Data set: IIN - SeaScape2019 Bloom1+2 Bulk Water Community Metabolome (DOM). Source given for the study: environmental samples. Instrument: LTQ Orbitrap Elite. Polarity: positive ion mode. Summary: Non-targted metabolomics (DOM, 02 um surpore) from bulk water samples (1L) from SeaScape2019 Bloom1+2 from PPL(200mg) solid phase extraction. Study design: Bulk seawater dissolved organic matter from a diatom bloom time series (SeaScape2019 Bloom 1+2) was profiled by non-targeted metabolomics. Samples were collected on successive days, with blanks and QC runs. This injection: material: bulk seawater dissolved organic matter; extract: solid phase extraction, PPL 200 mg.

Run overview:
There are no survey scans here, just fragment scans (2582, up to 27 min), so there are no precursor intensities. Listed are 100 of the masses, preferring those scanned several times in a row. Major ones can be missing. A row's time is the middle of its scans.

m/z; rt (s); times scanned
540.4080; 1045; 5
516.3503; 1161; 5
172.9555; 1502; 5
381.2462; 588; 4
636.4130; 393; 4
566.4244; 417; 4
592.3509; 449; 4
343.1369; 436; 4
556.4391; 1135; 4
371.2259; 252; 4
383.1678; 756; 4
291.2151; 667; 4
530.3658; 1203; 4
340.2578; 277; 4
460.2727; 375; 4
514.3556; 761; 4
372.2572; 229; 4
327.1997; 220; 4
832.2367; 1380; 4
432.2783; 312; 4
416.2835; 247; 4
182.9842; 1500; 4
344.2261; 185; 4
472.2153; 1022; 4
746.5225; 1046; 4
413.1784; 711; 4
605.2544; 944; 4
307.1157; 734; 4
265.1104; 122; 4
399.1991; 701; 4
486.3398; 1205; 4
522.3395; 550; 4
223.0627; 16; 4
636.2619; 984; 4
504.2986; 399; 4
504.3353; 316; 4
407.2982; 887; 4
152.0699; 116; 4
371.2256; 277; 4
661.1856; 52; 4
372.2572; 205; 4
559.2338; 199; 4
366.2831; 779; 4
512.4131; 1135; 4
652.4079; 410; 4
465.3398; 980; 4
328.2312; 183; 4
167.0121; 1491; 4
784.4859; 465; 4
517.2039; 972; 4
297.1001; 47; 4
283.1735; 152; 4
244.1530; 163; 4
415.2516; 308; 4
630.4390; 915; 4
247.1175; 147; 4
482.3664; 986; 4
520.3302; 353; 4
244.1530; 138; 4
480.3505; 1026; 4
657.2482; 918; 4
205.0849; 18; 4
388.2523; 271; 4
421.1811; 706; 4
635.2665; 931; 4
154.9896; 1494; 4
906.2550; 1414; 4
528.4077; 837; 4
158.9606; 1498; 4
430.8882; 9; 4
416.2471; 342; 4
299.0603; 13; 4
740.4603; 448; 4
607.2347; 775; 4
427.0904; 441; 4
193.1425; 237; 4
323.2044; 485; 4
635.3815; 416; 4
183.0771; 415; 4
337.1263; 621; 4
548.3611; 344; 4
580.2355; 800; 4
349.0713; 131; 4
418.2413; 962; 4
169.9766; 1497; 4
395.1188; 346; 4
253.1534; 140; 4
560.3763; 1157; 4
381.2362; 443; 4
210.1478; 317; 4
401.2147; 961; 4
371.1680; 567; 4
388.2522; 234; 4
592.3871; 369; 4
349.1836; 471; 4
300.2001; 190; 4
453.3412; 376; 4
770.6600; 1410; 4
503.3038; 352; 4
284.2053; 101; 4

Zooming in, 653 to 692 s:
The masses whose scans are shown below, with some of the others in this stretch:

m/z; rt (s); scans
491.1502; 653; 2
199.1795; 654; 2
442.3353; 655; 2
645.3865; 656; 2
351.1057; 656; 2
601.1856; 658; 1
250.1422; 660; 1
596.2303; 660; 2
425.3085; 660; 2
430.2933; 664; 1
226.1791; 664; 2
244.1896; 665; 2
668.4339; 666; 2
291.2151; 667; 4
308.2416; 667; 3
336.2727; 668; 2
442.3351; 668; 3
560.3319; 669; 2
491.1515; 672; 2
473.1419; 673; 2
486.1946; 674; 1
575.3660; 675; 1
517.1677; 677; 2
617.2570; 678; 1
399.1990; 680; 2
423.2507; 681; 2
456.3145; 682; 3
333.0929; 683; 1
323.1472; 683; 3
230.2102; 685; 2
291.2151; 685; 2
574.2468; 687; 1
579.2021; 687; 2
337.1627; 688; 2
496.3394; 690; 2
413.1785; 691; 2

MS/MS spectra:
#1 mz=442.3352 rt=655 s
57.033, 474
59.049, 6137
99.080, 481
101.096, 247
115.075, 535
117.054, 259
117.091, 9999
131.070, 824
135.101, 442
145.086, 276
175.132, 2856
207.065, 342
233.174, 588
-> Likely PPG (7), CC(O)COC(C)COC(C)COC(C)COC(C)COC(C)COC(C)CO (C21H44O8, [M+NH4]+). Confidence 0.84. Class: Organooxygen compounds.
Candidates for C21H44O8 [M+NH4]+, with the chance of each: PPG (7), CC(O)COC(C)COC(C)COC(C)COC(C)COC(C)COC(C)CO: 84%; CC(O)COCC(C)OCC(C)OCC(C)OCC(C)OCC(C)OCC(C)O: 3%; none of these: 13%
Assigned peaks: 233.174 = C12H25O4+; 175.132 = C9H19O3+; 135.101 = C6H15O3+; 131.070 = C6H11O3+; 117.091 = C6H13O2+; 115.075 = C6H11O2+; 99.080 = C6H11O+; 59.049 = C3H7O+; 57.033 = C3H5O+

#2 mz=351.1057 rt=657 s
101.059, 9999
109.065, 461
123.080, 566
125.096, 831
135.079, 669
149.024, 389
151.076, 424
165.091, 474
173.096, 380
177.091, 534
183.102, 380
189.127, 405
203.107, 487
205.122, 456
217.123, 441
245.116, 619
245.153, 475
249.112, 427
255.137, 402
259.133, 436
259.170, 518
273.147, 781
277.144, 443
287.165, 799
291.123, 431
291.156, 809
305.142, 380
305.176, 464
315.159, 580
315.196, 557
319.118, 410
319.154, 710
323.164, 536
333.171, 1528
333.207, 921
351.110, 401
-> Low-mass fragments fit 125.096 C8H13O+, 123.080 C8H11O+, 101.059 C5H9O2+. No confident formula. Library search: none.

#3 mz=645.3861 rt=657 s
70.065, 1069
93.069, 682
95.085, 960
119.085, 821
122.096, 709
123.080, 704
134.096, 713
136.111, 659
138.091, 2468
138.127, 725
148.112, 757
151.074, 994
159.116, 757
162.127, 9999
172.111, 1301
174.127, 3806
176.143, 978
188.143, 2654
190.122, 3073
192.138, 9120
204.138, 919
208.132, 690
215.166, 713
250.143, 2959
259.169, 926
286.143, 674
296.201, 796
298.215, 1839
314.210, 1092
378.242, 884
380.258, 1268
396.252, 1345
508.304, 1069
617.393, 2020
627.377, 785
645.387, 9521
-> Losses from the precursor: CO to 617.393. Ranked ion formulas (unconfirmed): C39H53N2O6+ 0.52. The first would be C39H52N2O6 as [M+H]+. If C39H53N2O6+: fragments: 627.377 C39H51N2O5+, 617.393 C38H53N2O5+, 508.304 C31H42NO5+, 396.252 C25H34NO3+, 380.258 C25H34NO2+, 378.242 C25H32NO2+, 314.210 C20H28NO2+, 298.215 C20H28NO+, 296.201 C20H26NO+, 286.143 C17H20NO3+, 259.169 C17H23O2+, 250.143 C14H20NO3+, 208.132 C12H18NO2+, 204.138 C13H18NO+, 192.138 C12H18NO+, 190.122 C12H16NO+, 188.143 C13H18N+, 176.143 C12H18N+, 174.127 C12H16N+, 172.111 C12H14N+, 162.127 C11H16N+, 159.116 C12H15+, 151.074 C9H11O2+, 148.112 C10H14N+, 138.127 C9H16N+, 138.091 C8H12NO+, 136.111 C9H14N+, 134.096 C9H12N+, 123.080 C8H11O+, 122.096 C8H12N+, 119.085 C9H11+, 95.085 C7H11+, 93.069 C7H9+, 70.065 C4H8N+. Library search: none.

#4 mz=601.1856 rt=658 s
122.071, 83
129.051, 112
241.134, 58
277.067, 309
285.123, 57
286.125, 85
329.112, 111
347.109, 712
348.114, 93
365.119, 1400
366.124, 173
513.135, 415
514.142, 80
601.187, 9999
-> Likely O=C(OCCOCCO)c1ccccc1C(=O)OCCOCCOC(=O)c1ccccc1C(=O)OCCOCCO (C28H34O13, [M+Na]+). Confidence 0.71. Class: Carboxylic acids and derivatives.
Candidates for C28H34O13 [M+Na]+, with the chance of each: O=C(OCCOCCO)c1ccccc1C(=O)OCCOCCOC(=O)c1ccccc1C(=O)OCCOCCO: 71%; none of these: 29%
Assigned peaks: 601.187 = precursor; 513.135 = C24H26NaO11+ (C4H8O2 lost); 365.119 = C16H22NaO8+; 347.109 = C16H20NaO7+; 329.112 = C20H18NaO3+; 285.123 = C19H18NaO+; 277.067 = C12H14NaO6+; 129.051 = C4H10NaO3+

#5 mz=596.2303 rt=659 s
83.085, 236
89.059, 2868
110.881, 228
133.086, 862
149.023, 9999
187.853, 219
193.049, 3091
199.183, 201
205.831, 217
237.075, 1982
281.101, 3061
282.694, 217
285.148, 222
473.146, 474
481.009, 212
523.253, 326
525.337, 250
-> Appears at about the same time as scan 4, and together they fit one molecule, C28H34O13, as [M+Na]+ there and [M+NH4]+ here. The ion is then C28H38NO13+.
Candidates for C28H34O13 [M+NH4]+, with the chance of each: O=C(OCCOCCO)c1ccccc1C(=O)OCCOCCOC(=O)c1ccccc1C(=O)OCCOCCO: 27%; none of these: 73%
Assigned peaks: 281.101 = C14H17O6+; 237.075 = C12H13O5+; 193.049 = C10H9O4+; 149.023 = C8H5O3+; 133.086 = C6H13O3+; 89.059 = C4H9O2+

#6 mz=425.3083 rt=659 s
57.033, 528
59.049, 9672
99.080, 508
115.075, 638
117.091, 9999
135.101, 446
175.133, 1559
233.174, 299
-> Elutes with scan 1, and together they fit one molecule, C21H44O8, as [M+NH4]+ there and [M+H]+ here. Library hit: PPG (7); C21H44O8; [M+H]+; CC(O)COC(C)COC(C)COC(C)COC(C)COC(C)COC(C)CO.
Assigned peaks: 233.174 = C12H25O4+ (C9H20O4 lost); 175.133 = C9H19O3+; 117.091 = C6H13O2+; 115.075 = C6H11O2+; 99.080 = C6H11O+; 59.049 = C3H7O+; 57.033 = C3H5O+

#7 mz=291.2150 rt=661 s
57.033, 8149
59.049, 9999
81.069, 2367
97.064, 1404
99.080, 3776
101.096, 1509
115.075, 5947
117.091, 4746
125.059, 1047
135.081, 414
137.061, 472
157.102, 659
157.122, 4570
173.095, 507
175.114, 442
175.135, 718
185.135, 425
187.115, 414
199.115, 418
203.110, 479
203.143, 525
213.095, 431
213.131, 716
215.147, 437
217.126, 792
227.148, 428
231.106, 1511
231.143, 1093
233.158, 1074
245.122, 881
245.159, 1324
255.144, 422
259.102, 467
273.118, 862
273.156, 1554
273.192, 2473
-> [M+H]+ of C15H30O5; a weak lead is C=CCOCC(C)OCC(C)OCC(C)OCC(C)O or something close to it. Confidence 0.50.
Candidates for C15H30O5 [M+H]+, with the chance of each: C=CCOCC(C)OCC(C)OCC(C)OCC(C)O: 40%; 2-[2-[2-(2-prop-2-enoxypropoxy)propoxy]propoxy]propan-1-ol, C=CCOC(C)COC(C)COC(C)COC(C)CO: 18%; none of these: 42%
Assigned peaks: 203.143 = C14H19O+; 157.122 = C9H17O2+ (C6H14O3 lost); 125.059 = C7H9O2+; 117.091 = C6H13O2+ (C9H18O3 lost); 115.075 = C6H11O2+ (C9H20O3 lost); 101.096 = C6H13O+ (C9H18O4 lost); 99.080 = C6H11O+ (C9H20O4 lost); 97.064 = C6H9O+; 81.069 = C6H9+; 59.049 = C3H7O+; 57.033 = C3H5O+

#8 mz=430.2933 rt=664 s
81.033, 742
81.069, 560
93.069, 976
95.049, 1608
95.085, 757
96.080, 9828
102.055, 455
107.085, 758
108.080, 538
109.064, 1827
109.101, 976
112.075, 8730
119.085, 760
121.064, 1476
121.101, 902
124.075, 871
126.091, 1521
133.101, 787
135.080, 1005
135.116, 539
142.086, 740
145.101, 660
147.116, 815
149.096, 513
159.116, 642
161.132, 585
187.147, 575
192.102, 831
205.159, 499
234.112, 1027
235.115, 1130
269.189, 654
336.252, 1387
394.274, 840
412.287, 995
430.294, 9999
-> Ion formula C26H40NO4+; adduct and structure open. Confidence 1.00.
Assigned peaks: 430.294 = precursor; 394.274 = C26H36NO2+ (2 H2O lost); 336.252 = C20H34NO3+ (C6H6O lost); 269.189 = C19H25O+ (C7H15NO3 lost); 234.112 = C13H16NO3+ (C13H24O lost); 205.159 = C14H21O+; 192.102 = C11H14NO2+; 187.147 = C14H19+; 161.132 = C12H17+; 159.116 = C12H15+; 149.096 = C10H13O+; 147.116 = C11H15+; 145.101 = C11H13+; 142.086 = C7H12NO2+; 135.116 = C10H15+; 135.080 = C9H11O+; 133.101 = C10H13+; 126.091 = C7H12NO+; 124.075 = C7H10NO+; 121.101 = C9H13+; 121.064 = C8H9O+; 119.085 = C9H11+; 112.075 = C6H10NO+; 109.101 = C8H13+; 109.064 = C7H9O+; 108.080 = C7H10N+; 107.085 = C8H11+; 102.055 = C4H8NO2+; 96.080 = C6H10N+; 95.085 = C7H11+; 95.049 = C6H7O+; 93.069 = C7H9+; 81.069 = C6H9+; 81.033 = C5H5O+

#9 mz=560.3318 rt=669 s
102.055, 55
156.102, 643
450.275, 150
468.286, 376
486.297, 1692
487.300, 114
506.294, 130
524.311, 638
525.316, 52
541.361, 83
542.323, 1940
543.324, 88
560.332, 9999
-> Losses from the precursor: H2O to 542.323, 2 H2O to 524.311. Low-mass fragments fit 156.102 C8H14NO2+. No confident formula. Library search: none.

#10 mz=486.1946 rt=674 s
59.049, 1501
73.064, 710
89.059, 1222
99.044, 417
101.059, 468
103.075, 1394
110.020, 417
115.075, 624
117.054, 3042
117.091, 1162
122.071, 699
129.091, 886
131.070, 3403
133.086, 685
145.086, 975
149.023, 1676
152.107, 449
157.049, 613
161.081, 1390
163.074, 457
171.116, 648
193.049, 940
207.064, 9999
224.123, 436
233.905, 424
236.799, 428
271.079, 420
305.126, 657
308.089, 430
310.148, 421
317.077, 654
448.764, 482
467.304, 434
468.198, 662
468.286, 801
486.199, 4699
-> Likely formula C22H28O11 ([M+NH4]+, ion C22H32NO11+). Confidence 0.71.
Assigned peaks: 486.199 = precursor; 310.148 = C12H24NO8+ (C10H8O3 lost); 207.064 = C11H11O4+; 193.049 = C10H9O4+; 171.116 = C13H15+; 163.074 = C10H11O2+; 161.081 = C7H13O4+; 157.049 = C7H9O4+; 152.107 = C9H14NO+; 149.023 = C8H5O3+; 145.086 = C7H13O3+; 133.086 = C6H13O3+; 131.070 = C6H11O3+; 129.091 = C7H13O2+; 117.091 = C6H13O2+; 117.054 = C5H9O3+; 115.075 = C6H11O2+; 103.075 = C5H11O2+; 101.059 = C5H9O2+; 99.044 = C5H7O2+; 89.059 = C4H9O2+; 73.064 = C4H9O+; 59.049 = C3H7O+

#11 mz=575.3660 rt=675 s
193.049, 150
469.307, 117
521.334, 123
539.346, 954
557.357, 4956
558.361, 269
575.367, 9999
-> Best ion formula, uncertain: C32H51N2O7+. Confidence 0.63.
Assigned peaks: 575.367 = precursor; 557.357 = C32H49N2O6+ (H2O lost); 539.346 = C32H47N2O5+ (2 H2O lost)

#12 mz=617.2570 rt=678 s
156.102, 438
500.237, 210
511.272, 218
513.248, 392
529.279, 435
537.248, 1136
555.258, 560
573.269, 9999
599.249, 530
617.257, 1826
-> Likely formula C33H36N4O8 ([M+H]+, ion C33H37N4O8+). Confidence 0.98.
Assigned peaks: 617.257 = precursor; 599.249 = C33H35N4O7+ (H2O lost); 573.269 = C32H37N4O6+ (CO2 lost); 555.258 = C32H35N4O5+ (CH2O3 lost); 529.279 = C31H37N4O4+ (C2O4 lost); 156.102 = C8H14NO2+

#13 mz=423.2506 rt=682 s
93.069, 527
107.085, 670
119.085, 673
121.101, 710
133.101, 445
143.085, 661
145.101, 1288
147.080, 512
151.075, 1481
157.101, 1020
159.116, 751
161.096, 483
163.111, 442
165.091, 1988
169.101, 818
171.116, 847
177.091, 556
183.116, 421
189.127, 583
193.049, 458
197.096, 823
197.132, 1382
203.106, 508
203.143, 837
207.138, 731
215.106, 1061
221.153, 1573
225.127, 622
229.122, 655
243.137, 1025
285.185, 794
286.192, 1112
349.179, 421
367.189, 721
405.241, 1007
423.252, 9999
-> Ion formula C27H35O4+; adduct and structure open. Confidence 0.97.
Assigned peaks: 423.252 = precursor; 405.241 = C27H33O3+ (H2O lost); 367.189 = C23H27O4+ (C4H8 lost); 349.179 = C23H25O3+ (C4H10O lost); 286.192 = C19H26O2+•; 285.185 = C19H25O2+ (C8H10O2 lost); 243.137 = C16H19O2+ (C11H16O2 lost); 229.122 = C15H17O2+ (C12H18O2 lost); 225.127 = C16H17O+ (C11H18O3 lost); 221.153 = C14H21O2+; 215.106 = C14H15O2+; 203.143 = C14H19O+; 203.106 = C13H15O2+; 197.132 = C15H17+; 197.096 = C14H13O+; 193.049 = C10H9O4+; 189.127 = C13H17O+; 183.116 = C14H15+; 177.091 = C11H13O2+; 171.116 = C13H15+; 169.101 = C13H13+; 165.091 = C10H13O2+; 163.111 = C11H15O+; 161.096 = C11H13O+; 159.116 = C12H15+; 157.101 = C12H13+; 151.075 = C9H11O2+; 147.080 = C10H11O+; 145.101 = C11H13+; 143.085 = C11H11+; 133.101 = C10H13+; 121.101 = C9H13+; 119.085 = C9H11+; 107.085 = C8H11+; 93.069 = C7H9+

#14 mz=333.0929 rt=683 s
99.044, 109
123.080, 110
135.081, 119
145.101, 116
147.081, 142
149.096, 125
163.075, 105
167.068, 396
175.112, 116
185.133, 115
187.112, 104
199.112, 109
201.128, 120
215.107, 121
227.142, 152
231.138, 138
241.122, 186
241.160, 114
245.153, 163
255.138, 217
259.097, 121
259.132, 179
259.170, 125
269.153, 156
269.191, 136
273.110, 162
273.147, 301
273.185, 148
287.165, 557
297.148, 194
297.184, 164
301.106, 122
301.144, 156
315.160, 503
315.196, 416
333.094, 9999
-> Best ion formula, uncertain: C15H18NaO7+. Another ion of the same compound would help confirm this.

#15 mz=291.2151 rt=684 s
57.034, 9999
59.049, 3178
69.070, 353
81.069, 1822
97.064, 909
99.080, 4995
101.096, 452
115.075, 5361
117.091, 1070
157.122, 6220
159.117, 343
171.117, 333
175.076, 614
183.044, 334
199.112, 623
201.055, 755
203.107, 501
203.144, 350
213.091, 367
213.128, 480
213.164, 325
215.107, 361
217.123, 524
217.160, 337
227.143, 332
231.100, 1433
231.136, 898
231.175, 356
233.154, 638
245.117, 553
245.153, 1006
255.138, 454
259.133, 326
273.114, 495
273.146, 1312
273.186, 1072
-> [M+H]+ of C15H30O5; a weak lead is C=CCOCC(C)OCC(C)OCC(C)OCC(C)O or something close to it. Confidence 0.50.
Candidates for C15H30O5 [M+H]+, with the chance of each: C=CCOCC(C)OCC(C)OCC(C)OCC(C)O: 40%; 2-[2-[2-(2-prop-2-enoxypropoxy)propoxy]propoxy]propan-1-ol, C=CCOC(C)COC(C)COC(C)COC(C)CO: 18%; none of these: 42%
Assigned peaks: 157.122 = C9H17O2+ (C6H14O3 lost); 117.091 = C6H13O2+ (C9H18O3 lost); 115.075 = C6H11O2+ (C9H20O3 lost); 101.096 = C6H13O+ (C9H18O4 lost); 99.080 = C6H11O+ (C9H20O4 lost); 97.064 = C6H9O+; 81.069 = C6H9+; 59.049 = C3H7O+; 57.034 = C3H5O+

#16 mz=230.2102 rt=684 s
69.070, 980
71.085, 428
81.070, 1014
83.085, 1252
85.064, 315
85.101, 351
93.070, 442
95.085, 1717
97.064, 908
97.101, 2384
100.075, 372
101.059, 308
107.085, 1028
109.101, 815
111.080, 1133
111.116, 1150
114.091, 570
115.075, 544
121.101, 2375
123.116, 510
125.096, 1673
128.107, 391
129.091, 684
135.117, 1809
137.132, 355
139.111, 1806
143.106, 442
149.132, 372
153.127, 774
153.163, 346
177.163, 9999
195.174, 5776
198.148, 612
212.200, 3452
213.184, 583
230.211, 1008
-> Ion formula C13H28NO2+; adduct and structure open. Confidence 0.99. Class: Fatty Acyls.
Assigned peaks: 230.211 = precursor; 213.184 = C13H25O2+ (NH3 lost); 212.200 = C13H26NO+ (H2O lost); 195.174 = C13H23O+ (H2O + NH3 lost); 177.163 = C13H21+ (2 H2O + NH3 lost); 153.127 = C10H17O+; 143.106 = C8H15O2+ (C5H13N lost); 135.117 = C10H15+; 129.091 = C7H13O2+ (C6H15N lost); 125.096 = C8H13O+; 123.116 = C9H15+; 121.101 = C9H13+; 115.075 = C6H11O2+ (C7H17N lost); 114.091 = C6H12NO+ (C7H16O lost); 111.116 = C8H15+ (C5H13NO2 lost); 111.080 = C7H11O+; 109.101 = C8H13+; 107.085 = C8H11+; 97.101 = C7H13+ (C6H15NO2 lost); 97.064 = C6H9O+; 95.085 = C7H11+; 93.070 = C7H9+; 83.085 = C6H11+ (C7H17NO2 lost); 81.070 = C6H9+; 71.085 = C5H11+ (C8H17NO2 lost); 69.070 = C5H9+ (C8H19NO2 lost)

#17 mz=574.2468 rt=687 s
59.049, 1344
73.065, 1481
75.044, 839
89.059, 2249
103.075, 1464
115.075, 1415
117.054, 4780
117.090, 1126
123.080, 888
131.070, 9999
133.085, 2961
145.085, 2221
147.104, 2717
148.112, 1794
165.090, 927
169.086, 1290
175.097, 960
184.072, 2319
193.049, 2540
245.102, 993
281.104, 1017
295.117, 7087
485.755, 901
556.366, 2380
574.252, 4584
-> Best ion formula, uncertain: C26H40NO13+. This scan alone may not settle the call. Confidence 0.83.
Assigned peaks: 574.252 = precursor; 295.117 = C15H19O6+; 281.104 = C17H15NO3+•; 245.102 = C11H17O6+; 193.049 = C10H9O4+; 175.097 = C8H15O4+; 169.086 = C9H13O3+; 165.090 = C10H13O2+; 145.085 = C7H13O3+; 133.085 = C6H13O3+; 131.070 = C6H11O3+; 123.080 = C8H11O+; 117.090 = C6H13O2+; 117.054 = C5H9O3+; 115.075 = C6H11O2+; 103.075 = C5H11O2+; 89.059 = C4H9O2+; 75.044 = C3H7O2+; 73.065 = C4H9O+; 59.049 = C3H7O+

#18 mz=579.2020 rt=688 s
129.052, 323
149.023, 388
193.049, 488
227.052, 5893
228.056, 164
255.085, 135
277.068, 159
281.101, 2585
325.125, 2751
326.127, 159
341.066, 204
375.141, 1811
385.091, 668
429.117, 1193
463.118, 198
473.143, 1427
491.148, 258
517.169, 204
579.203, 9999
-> Likely formula C26H36O13 ([M+Na]+, ion C26H36NaO13+). This scan alone may not settle the call. Confidence 0.85.
Assigned peaks: 579.203 = precursor; 473.143 = C24H25O10+; 375.141 = C18H24NaO7+; 325.125 = C14H22NaO7+; 281.101 = C14H17O6+; 227.052 = C8H12NaO6+; 193.049 = C10H9O4+; 149.023 = C8H5O3+; 129.052 = C4H10NaO3+

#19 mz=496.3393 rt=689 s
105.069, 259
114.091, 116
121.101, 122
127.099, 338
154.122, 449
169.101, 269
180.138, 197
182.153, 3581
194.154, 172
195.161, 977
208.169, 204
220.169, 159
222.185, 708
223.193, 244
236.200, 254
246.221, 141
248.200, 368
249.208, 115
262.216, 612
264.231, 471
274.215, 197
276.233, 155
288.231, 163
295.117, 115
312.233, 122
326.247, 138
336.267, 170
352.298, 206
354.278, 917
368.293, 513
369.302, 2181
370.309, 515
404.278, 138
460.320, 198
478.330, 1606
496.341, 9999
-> Ion formula C31H46NO4+; adduct and structure open. Confidence 0.91.
Assigned peaks: 496.341 = precursor; 478.330 = C31H44NO3+ (H2O lost); 460.320 = C31H42NO2+ (2 H2O lost); 370.309 = C25H40NO+ (C6H6O3 lost); 369.302 = C25H39NO+•; 368.293 = C25H38NO+ (C6H8O3 lost); 354.278 = C24H36NO+ (C7H10O3 lost); 352.298 = C25H38N+ (C6H8O4 lost); 336.267 = C24H34N+ (C7H12O4 lost); 288.231 = C19H30NO+; 274.215 = C18H28NO+; 264.231 = C17H30NO+; 262.216 = C17H28NO+; 248.200 = C16H26NO+; 236.200 = C15H26NO+; 222.185 = C14H24NO+; 220.169 = C14H22NO+; 208.169 = C13H22NO+; 194.154 = C12H20NO+; 182.153 = C11H20NO+; 180.138 = C11H18NO+; 169.101 = C13H13+; 154.122 = C9H16NO+; 105.069 = C8H9+

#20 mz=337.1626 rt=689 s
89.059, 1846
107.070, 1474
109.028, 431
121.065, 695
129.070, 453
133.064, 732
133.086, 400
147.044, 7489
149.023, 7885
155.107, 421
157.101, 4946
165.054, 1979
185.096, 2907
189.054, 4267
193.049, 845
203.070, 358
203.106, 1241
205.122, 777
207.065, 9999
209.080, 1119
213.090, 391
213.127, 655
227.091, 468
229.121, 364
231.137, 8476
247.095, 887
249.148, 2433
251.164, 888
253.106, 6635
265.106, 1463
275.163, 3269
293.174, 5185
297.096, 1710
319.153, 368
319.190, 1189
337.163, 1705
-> Likely formula C18H24O6 ([M+H]+, ion C18H25O6+). Confidence 0.85.
Assigned peaks: 337.163 = precursor; 293.174 = C17H25O4+ (CO2 lost); 275.163 = C17H23O3+ (CH2O3 lost); 265.106 = C14H17O5+ (C4H8O lost); 253.106 = C13H17O5+ (C5H8O lost); 251.164 = C15H23O3+ (C3H2O3 lost); 249.148 = C15H21O3+ (C3H4O3 lost); 247.095 = C14H15O4+ (C4H10O2 lost); 231.137 = C15H19O2+ (C3H6O4 lost); 227.091 = C11H15O5+ (C7H10O lost); 213.127 = C15H17O+ (C3H8O5 lost); 209.080 = C11H13O4+ (C7H12O2 lost); 207.065 = C11H11O4+ (C7H14O2 lost); 205.122 = C13H17O2+ (C5H8O4 lost); 203.106 = C13H15O2+ (C5H10O4 lost); 193.049 = C10H9O4+ (C8H16O2 lost); 189.054 = C11H9O3+ (C7H16O3 lost); 185.096 = C13H13O+ (C5H12O5 lost); 165.054 = C9H9O3+ (C9H16O3 lost); 157.101 = C12H13+ (C6H12O6 lost); 155.107 = C9H15O2+ (C9H10O4 lost); 149.023 = C8H5O3+ (C10H20O3 lost); 147.044 = C9H7O2+ (C9H18O4 lost); 133.064 = C9H9O+; 129.070 = C10H9+; 121.065 = C8H9O+; 109.028 = C6H5O2+; 107.070 = C4H11O3+; 89.059 = C4H9O2+

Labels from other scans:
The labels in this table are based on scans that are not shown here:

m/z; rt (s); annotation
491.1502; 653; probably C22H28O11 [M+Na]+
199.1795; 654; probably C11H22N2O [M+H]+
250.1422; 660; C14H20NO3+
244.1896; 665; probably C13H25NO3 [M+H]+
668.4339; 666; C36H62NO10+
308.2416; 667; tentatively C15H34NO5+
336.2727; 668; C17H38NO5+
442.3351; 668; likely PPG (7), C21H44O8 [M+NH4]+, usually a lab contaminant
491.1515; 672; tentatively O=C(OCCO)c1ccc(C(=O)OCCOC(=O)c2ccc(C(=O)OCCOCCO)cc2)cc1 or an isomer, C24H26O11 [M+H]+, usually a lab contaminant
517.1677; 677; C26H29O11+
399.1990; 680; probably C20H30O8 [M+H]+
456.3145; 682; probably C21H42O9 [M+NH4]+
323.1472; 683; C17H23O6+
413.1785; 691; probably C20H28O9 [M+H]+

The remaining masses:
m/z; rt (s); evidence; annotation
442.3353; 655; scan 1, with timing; probably [M+NH4]+ of the molecule that gives 425.3085 (putatively PPG (7)), usually a lab contaminant
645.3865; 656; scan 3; unknown
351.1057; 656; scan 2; unknown
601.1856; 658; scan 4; likely O=C(OCCOCCO)c1ccccc1C(=O)OCCOCCOC(=O)c1ccccc1C(=O)OCCOCCO, C28H34O13 [M+Na]+, usually a lab contaminant
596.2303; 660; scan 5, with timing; probably [M+NH4]+ of the molecule that gives 601.1856 (C28H34O13), usually a lab contaminant
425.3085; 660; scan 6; putatively PPG (7), C21H44O8 [M+H]+, usually a lab contaminant
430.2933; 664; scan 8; C26H40NO4+
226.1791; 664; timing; probably [M+H-H2O]+ of the molecule that gives 244.1896 (C13H25NO3)
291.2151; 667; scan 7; tentatively C=CCOCC(C)OCC(C)OCC(C)OCC(C)O or an isomer, C15H30O5 [M+H]+, usually a lab contaminant
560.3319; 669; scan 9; unknown
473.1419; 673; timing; probably [M+H-H2O]+ of the molecule that gives 491.1515 (C24H26O11), usually a lab contaminant
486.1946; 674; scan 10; probably C22H28O11 [M+NH4]+
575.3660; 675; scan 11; tentatively C32H51N2O7+
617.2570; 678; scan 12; probably C33H36N4O8 [M+H]+
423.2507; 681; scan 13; C27H35O4+
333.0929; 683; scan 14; tentatively C15H18NaO7+
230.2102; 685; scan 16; C13H28NO2+
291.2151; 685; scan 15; tentatively C=CCOCC(C)OCC(C)OCC(C)OCC(C)O or an isomer, C15H30O5 [M+H]+, usually a lab contaminant
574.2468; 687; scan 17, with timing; probably [M+NH4]+ of the molecule that gives 579.2021 (C26H36O13)
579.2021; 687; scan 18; probably C26H36O13 [M+Na]+
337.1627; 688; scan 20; probably C18H24O6 [M+H]+
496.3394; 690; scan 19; C31H46NO4+

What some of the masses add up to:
- At 658 s, 2 masses probably come from one molecule, likely O=C(OCCOCCO)c1ccccc1C(=O)OCCOCCOC(=O)c1ccccc1C(=O)OCCOCCO (C28H34O13), usually a lab contaminant: 601.1856 [M+Na]+ and 596.2303 [M+NH4]+.
- At 660 s, 2 masses probably come from one molecule, putatively PPG (7) (C21H44O8), usually a lab contaminant: 425.3085 [M+H]+ and 442.3353 [M+NH4]+.
- At 665 s, 2 masses probably come from one molecule, C13H25NO3: 244.1896 [M+H]+ and 226.1791 [M+H-H2O]+.
- At 672 s, 2 masses probably come from one molecule, tentatively O=C(OCCO)c1ccc(C(=O)OCCOC(=O)c2ccc(C(=O)OCCOCCO)cc2)cc1 or an isomer (C24H26O11), usually a lab contaminant: 491.1515 [M+H]+ and 473.1419 [M+H-H2O]+.
- At 687 s, 2 masses probably come from one molecule, C26H36O13: 579.2021 [M+Na]+ and 574.2468 [M+NH4]+.